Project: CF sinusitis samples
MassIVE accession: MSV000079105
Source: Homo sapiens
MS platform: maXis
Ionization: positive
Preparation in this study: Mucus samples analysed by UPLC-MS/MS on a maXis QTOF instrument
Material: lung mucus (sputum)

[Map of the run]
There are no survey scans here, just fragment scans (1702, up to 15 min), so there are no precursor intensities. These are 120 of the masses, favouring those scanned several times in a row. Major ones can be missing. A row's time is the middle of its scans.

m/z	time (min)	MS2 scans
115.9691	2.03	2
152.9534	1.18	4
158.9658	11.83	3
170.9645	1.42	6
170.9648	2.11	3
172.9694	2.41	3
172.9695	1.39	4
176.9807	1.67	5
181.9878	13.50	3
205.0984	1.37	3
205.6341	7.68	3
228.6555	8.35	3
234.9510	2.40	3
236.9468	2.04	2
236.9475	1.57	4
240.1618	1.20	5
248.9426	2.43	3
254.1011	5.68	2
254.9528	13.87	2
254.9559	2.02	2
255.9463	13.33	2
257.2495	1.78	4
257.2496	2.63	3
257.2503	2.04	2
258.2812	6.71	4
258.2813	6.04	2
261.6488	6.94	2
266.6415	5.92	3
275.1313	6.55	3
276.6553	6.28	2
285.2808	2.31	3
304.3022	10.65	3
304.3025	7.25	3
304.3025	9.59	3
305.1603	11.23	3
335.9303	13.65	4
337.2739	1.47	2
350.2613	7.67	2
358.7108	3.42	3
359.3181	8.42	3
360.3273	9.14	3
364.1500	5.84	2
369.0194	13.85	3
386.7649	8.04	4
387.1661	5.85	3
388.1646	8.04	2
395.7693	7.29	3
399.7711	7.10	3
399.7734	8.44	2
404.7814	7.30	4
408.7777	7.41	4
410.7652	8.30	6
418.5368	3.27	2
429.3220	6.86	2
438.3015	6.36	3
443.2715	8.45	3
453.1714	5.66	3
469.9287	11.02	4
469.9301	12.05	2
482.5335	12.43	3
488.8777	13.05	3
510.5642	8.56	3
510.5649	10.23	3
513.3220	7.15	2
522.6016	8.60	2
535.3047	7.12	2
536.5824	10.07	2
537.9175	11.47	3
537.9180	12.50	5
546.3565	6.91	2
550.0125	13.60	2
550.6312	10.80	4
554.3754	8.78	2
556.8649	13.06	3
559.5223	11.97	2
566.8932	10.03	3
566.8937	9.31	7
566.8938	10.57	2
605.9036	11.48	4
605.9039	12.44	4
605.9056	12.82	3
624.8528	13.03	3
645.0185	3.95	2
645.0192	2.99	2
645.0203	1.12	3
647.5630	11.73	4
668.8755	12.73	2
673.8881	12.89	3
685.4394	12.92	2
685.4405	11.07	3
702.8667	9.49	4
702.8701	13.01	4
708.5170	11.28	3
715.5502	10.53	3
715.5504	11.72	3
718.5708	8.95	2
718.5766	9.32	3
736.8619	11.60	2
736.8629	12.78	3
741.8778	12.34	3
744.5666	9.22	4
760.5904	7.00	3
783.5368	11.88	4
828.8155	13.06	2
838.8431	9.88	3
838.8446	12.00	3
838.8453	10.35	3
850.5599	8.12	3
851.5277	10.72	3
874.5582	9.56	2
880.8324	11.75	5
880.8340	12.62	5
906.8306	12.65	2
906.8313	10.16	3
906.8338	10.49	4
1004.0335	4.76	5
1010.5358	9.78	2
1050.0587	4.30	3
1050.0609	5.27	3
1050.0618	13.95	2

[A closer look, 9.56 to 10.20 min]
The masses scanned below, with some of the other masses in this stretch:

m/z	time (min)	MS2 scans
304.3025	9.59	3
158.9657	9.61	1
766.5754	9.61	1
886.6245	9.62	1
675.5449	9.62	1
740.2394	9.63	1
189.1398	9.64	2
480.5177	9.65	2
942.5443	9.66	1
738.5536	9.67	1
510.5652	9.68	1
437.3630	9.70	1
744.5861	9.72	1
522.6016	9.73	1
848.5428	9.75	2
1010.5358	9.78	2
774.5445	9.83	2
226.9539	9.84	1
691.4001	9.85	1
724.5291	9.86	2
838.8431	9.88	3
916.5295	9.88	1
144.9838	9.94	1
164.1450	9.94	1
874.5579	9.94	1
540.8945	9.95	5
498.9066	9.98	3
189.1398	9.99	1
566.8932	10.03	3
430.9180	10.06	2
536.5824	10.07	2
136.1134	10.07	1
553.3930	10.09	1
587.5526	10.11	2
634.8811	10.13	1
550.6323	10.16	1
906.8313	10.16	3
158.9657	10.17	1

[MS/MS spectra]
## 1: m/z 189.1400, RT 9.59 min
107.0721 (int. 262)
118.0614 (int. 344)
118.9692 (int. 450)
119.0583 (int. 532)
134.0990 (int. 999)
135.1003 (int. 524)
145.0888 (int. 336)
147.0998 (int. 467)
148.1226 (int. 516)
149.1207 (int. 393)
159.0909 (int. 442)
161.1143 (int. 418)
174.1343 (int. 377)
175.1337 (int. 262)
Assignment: Ion formula probably C12H17N2+. Much of the strong signal is not assigned to this ion.

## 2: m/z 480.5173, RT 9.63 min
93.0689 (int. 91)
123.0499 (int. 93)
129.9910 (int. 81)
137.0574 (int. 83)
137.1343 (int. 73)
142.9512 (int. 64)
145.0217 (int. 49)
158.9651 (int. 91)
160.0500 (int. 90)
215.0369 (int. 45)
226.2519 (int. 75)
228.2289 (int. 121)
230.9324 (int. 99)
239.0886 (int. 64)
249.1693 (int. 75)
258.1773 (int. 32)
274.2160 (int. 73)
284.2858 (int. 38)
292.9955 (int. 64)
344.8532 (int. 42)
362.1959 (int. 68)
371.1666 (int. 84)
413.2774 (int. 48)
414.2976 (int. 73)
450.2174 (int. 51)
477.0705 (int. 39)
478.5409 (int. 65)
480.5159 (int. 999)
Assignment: Ion formula probably C32H66NO+. This scan alone may not settle the call.

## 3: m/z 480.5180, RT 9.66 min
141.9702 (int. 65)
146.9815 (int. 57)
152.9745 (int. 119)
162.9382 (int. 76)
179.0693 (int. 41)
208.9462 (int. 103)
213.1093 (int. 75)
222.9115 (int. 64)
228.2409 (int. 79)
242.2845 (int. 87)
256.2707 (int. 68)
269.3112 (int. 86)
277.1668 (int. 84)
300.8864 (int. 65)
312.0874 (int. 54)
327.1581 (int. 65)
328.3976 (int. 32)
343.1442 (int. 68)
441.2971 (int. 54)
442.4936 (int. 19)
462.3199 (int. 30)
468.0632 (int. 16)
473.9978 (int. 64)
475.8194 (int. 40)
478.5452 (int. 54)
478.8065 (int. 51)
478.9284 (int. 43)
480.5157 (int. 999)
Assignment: Ion formula probably C32H66NO+. This scan alone may not settle the call.

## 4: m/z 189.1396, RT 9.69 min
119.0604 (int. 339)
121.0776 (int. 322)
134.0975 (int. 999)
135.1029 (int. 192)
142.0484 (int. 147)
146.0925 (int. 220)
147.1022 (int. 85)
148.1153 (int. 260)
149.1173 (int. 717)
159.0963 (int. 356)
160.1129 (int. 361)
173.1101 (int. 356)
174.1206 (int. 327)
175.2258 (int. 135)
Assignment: Ion formula probably C12H17N2+. This scan alone may not settle the call. Much of the strong signal is not assigned to this ion.

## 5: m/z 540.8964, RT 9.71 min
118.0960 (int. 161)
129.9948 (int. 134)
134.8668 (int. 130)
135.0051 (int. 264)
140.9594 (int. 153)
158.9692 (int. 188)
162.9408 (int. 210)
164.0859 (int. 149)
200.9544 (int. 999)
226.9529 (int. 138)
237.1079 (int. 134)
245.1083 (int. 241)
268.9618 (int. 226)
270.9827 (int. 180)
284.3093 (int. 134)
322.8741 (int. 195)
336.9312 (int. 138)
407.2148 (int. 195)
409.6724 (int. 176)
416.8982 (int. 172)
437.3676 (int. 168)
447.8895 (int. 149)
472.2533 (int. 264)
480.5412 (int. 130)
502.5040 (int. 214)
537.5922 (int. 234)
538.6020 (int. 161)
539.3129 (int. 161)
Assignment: Reads as inorganic or metal-containing ion.

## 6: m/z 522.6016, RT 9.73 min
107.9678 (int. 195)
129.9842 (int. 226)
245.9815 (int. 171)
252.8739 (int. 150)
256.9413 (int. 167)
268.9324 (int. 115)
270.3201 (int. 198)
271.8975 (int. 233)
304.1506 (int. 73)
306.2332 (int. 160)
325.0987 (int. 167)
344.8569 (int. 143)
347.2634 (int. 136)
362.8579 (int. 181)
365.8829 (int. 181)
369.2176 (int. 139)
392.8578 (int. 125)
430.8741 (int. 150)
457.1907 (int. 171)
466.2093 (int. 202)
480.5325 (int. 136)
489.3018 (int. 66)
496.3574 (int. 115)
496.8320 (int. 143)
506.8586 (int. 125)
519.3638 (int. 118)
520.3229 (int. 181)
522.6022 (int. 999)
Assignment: Ion formula probably C36H76N+. Much of the strong signal is not assigned to this ion.

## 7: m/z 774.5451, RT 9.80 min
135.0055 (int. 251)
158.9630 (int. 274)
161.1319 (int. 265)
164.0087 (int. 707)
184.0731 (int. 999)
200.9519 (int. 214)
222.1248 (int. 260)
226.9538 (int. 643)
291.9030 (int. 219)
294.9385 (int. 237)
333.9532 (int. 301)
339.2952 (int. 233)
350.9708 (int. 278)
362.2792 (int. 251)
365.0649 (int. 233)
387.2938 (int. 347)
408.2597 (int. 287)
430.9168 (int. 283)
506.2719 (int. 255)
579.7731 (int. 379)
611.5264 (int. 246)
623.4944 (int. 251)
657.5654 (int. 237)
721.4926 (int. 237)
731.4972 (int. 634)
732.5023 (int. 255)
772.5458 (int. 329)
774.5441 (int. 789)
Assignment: Ion formula probably C43H78NNaO7P+. This ion alone may not settle the call.

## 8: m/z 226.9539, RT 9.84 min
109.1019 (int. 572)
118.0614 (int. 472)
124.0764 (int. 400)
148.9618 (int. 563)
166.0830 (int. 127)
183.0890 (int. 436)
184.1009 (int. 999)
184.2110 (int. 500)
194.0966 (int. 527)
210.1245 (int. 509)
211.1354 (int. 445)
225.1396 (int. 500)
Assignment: No confident formula. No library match.

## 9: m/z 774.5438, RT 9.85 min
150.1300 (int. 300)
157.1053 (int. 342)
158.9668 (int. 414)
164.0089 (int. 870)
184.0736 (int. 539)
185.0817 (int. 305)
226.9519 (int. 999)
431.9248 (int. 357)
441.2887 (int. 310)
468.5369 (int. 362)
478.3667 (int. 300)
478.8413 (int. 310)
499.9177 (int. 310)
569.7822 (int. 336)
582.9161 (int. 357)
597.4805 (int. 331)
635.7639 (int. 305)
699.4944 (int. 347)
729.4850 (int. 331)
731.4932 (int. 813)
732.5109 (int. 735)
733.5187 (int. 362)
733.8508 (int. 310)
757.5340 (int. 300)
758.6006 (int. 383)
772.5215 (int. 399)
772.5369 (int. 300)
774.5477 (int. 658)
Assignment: Precursor loses C2H7N to 729.4850. Ion formula probably C43H78NNaO7P+. This ion alone may not settle the call.

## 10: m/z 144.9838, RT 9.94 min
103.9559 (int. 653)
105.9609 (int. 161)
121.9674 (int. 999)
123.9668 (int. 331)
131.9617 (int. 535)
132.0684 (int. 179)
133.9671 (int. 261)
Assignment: Reads as inorganic or metal-containing ion.

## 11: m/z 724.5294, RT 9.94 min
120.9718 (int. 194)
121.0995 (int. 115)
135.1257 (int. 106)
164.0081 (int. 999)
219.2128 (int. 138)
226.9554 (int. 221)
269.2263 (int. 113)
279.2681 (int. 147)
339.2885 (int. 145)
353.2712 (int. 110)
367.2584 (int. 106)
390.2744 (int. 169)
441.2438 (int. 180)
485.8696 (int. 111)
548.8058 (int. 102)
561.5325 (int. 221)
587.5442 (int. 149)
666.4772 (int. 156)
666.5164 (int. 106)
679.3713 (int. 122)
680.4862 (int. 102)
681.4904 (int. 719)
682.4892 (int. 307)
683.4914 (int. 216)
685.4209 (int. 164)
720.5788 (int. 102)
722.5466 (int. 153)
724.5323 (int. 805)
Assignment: A weak lead: PE O-34:2, C39H76NO7P, [M+Na]+.

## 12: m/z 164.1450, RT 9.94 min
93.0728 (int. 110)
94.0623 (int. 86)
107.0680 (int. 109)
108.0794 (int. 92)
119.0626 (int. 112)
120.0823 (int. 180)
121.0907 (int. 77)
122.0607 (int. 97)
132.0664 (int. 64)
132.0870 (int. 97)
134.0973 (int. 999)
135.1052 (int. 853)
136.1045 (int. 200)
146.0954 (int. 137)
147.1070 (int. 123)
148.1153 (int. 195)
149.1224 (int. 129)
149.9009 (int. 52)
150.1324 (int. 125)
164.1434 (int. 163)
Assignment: C11H18N+; most likely C11H17N as [M+H]+. No structure assigned. This scan alone may not settle the call.

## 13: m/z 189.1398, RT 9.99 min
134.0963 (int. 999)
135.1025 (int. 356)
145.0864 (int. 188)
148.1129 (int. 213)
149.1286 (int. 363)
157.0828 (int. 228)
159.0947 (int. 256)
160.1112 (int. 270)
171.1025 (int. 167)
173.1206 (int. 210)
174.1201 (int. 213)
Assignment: C12H17N2+; most likely C12H16N2 as [M+H]+. No structure assigned.

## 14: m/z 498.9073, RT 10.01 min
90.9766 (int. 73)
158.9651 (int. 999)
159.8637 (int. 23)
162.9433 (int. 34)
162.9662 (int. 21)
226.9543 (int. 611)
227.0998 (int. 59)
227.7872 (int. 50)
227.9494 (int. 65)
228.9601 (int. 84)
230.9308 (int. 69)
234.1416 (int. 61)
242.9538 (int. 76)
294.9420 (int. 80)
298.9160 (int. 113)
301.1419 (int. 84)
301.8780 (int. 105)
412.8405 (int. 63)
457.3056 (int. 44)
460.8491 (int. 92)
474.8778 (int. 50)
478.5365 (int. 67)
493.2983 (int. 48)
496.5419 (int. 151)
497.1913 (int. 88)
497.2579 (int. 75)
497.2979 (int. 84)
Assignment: Reads as inorganic or metal-containing ion.

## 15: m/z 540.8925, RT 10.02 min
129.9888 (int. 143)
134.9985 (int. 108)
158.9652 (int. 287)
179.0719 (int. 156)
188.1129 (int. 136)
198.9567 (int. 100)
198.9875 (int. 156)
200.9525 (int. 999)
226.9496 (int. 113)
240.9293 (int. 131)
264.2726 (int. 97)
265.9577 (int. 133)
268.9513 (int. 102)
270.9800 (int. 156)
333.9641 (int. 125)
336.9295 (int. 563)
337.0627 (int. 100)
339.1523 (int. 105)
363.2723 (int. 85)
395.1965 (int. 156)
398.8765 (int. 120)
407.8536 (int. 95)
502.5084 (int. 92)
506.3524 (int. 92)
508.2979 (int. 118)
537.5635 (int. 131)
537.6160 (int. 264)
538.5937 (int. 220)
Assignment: Reads as inorganic or metal-containing ion.

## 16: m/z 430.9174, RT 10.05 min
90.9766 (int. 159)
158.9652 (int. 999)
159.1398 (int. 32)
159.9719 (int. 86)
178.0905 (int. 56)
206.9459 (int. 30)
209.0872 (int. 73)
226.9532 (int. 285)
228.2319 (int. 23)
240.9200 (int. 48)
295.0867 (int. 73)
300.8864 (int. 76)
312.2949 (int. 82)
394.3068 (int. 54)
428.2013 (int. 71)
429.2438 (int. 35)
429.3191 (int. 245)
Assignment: Reads as salt cluster ion.

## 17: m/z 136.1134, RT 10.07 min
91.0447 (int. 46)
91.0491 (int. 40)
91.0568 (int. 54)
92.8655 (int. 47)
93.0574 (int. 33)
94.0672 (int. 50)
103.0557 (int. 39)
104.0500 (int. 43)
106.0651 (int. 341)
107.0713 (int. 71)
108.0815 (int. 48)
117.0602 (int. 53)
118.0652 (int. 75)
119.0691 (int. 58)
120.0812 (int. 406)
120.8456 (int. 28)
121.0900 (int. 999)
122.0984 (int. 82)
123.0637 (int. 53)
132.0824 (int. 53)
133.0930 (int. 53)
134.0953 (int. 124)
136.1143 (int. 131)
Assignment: Ranked ion formulas (unconfirmed): C9H14N+ 0.67. Top candidate: [M+H]+ of C9H13N. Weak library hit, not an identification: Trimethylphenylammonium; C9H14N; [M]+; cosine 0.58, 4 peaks.

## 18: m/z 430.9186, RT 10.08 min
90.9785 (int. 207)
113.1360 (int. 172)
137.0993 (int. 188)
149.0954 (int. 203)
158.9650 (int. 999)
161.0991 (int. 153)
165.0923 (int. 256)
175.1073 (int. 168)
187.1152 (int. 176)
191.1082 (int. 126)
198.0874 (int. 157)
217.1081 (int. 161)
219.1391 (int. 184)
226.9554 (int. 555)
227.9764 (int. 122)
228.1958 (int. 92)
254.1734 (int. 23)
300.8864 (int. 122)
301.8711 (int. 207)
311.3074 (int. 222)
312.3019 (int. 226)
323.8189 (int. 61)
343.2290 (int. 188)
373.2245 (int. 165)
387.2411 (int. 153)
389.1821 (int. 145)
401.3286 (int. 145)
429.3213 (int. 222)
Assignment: Reads as inorganic or metal-containing ion. This scan alone may not settle the call.

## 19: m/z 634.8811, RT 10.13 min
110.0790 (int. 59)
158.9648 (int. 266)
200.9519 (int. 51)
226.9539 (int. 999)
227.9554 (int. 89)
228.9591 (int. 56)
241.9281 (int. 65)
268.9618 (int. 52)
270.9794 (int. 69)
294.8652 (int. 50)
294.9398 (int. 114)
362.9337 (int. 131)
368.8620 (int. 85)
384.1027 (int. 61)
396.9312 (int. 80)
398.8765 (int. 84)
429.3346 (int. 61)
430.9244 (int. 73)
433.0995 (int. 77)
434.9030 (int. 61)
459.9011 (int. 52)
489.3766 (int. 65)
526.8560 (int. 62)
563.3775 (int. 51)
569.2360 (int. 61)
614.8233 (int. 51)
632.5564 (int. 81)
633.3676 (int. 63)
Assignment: Reads as salt cluster ion.

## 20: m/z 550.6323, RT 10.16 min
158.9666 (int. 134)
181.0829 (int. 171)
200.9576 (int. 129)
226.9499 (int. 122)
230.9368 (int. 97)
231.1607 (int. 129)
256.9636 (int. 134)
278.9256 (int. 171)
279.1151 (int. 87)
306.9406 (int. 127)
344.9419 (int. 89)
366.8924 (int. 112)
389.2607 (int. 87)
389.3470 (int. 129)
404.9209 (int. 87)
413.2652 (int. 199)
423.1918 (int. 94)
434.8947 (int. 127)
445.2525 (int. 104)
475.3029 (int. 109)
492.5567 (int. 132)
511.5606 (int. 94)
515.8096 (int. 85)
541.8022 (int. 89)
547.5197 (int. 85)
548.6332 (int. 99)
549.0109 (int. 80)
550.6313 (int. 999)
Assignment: Ion formula probably C38H80N+. Much of the strong signal is not assigned to this ion.

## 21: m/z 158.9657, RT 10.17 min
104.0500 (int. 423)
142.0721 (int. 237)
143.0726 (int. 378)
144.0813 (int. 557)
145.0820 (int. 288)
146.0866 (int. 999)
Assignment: No confident formula. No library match.

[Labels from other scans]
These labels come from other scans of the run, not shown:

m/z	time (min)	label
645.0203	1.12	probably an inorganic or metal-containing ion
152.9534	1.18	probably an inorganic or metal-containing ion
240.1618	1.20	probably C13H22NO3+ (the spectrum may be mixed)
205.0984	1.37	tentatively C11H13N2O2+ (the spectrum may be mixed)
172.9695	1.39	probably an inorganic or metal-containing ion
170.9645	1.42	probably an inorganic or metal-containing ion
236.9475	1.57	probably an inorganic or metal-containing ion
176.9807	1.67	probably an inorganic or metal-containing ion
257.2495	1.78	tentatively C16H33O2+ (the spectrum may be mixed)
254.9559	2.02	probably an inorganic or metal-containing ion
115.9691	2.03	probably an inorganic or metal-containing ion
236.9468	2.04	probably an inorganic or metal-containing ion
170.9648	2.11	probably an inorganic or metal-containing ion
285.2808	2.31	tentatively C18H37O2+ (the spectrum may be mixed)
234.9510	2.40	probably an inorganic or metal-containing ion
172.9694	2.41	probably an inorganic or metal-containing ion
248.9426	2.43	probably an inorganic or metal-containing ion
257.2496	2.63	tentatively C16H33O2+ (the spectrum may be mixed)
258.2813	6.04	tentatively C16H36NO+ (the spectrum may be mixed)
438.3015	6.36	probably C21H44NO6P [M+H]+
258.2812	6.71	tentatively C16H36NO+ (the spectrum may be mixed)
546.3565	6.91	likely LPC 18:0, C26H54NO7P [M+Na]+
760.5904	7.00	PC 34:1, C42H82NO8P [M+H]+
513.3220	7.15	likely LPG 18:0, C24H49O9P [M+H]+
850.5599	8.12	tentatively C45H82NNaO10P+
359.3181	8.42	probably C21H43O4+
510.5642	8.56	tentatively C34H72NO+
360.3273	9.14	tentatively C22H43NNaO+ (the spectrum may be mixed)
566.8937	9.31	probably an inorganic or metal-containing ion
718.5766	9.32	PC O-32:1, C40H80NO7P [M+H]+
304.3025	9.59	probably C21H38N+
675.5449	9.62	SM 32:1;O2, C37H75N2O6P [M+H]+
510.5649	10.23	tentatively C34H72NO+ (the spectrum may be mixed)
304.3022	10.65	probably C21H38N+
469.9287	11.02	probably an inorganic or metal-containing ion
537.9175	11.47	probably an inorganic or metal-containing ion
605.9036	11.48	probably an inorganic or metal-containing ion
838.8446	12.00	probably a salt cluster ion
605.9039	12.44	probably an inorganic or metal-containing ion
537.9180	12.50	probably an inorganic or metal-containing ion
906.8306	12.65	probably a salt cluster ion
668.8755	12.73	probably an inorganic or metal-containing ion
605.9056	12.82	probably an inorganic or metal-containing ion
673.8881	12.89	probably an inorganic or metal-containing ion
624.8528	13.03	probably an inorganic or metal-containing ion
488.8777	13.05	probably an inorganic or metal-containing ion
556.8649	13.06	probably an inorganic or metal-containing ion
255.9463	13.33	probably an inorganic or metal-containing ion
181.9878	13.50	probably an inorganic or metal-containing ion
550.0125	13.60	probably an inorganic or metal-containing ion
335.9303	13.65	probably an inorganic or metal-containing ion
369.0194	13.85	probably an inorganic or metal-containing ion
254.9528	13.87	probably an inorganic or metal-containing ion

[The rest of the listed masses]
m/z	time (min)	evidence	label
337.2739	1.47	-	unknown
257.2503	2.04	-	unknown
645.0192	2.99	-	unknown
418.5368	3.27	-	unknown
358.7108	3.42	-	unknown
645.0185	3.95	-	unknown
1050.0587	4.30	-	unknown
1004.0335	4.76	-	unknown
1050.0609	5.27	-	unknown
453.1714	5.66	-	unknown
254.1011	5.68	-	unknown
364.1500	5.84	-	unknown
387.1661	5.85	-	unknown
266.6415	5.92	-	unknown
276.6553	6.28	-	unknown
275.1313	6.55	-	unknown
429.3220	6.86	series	likely an ethoxylated polymer, in a series 44.026 Da apart in neutral mass
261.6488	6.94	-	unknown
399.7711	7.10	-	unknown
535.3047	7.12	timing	probably [M+Na]+ of the molecule that gives 513.3220 (likely LPG 18:0)
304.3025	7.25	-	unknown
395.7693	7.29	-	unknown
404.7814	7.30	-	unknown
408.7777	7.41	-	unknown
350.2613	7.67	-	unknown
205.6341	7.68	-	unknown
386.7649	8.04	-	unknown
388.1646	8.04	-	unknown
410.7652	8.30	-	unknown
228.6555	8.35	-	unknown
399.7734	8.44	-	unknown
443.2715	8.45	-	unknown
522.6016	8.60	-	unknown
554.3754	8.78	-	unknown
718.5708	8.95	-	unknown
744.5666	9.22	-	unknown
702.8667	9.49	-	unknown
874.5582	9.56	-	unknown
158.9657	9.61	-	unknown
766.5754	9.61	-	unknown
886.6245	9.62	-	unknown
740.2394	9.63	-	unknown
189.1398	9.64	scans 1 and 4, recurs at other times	tentatively C12H17N2+ (the spectrum may be mixed) (perhaps background, or a peak's tail)
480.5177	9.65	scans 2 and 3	tentatively C32H66NO+
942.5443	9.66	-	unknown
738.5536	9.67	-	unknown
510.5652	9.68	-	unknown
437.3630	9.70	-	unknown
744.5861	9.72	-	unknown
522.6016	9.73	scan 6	tentatively C36H76N+ (the spectrum may be mixed)
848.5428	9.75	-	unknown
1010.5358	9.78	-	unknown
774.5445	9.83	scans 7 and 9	tentatively C43H78NNaO7P+
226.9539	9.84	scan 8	unknown
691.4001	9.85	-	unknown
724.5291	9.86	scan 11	tentatively PE O-34:2, C39H76NO7P [M+Na]+
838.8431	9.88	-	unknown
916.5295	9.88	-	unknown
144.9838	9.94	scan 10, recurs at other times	probably an inorganic or metal-containing ion (perhaps background, or a peak's tail)
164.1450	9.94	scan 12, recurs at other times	probably C11H17N [M+H]+ (perhaps background, or a peak's tail)
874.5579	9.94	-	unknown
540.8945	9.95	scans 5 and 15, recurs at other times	probably an inorganic or metal-containing ion (perhaps background, or a peak's tail)
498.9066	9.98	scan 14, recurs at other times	probably an inorganic or metal-containing ion (perhaps background, or a peak's tail)
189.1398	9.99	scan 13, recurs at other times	probably C12H16N2 [M+H]+ (perhaps background, or a peak's tail)
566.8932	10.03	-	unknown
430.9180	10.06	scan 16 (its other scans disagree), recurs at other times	probably a salt cluster ion (perhaps background, or a peak's tail)
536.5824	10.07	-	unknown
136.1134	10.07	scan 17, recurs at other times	unknown (perhaps background, or a peak's tail)
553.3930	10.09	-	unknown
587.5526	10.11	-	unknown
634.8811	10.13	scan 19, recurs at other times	probably a salt cluster ion (perhaps background, or a peak's tail)
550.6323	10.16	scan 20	tentatively C38H80N+ (the spectrum may be mixed)
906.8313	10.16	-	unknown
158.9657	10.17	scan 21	unknown
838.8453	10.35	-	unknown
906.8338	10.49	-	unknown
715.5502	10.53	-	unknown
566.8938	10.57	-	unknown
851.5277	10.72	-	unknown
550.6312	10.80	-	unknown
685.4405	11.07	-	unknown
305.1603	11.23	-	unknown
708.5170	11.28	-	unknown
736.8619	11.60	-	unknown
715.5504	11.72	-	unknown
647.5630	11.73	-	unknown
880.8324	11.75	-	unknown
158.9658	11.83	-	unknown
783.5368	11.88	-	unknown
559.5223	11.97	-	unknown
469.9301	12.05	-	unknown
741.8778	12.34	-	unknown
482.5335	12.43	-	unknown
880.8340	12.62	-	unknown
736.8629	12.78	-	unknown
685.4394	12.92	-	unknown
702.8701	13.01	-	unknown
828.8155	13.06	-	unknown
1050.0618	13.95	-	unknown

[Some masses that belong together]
- At 7.15 min, 2 masses probably come from one molecule, likely LPG 18:0 (C24H49O9P): 513.3220 [M+H]+ and 535.3047 [M+Na]+.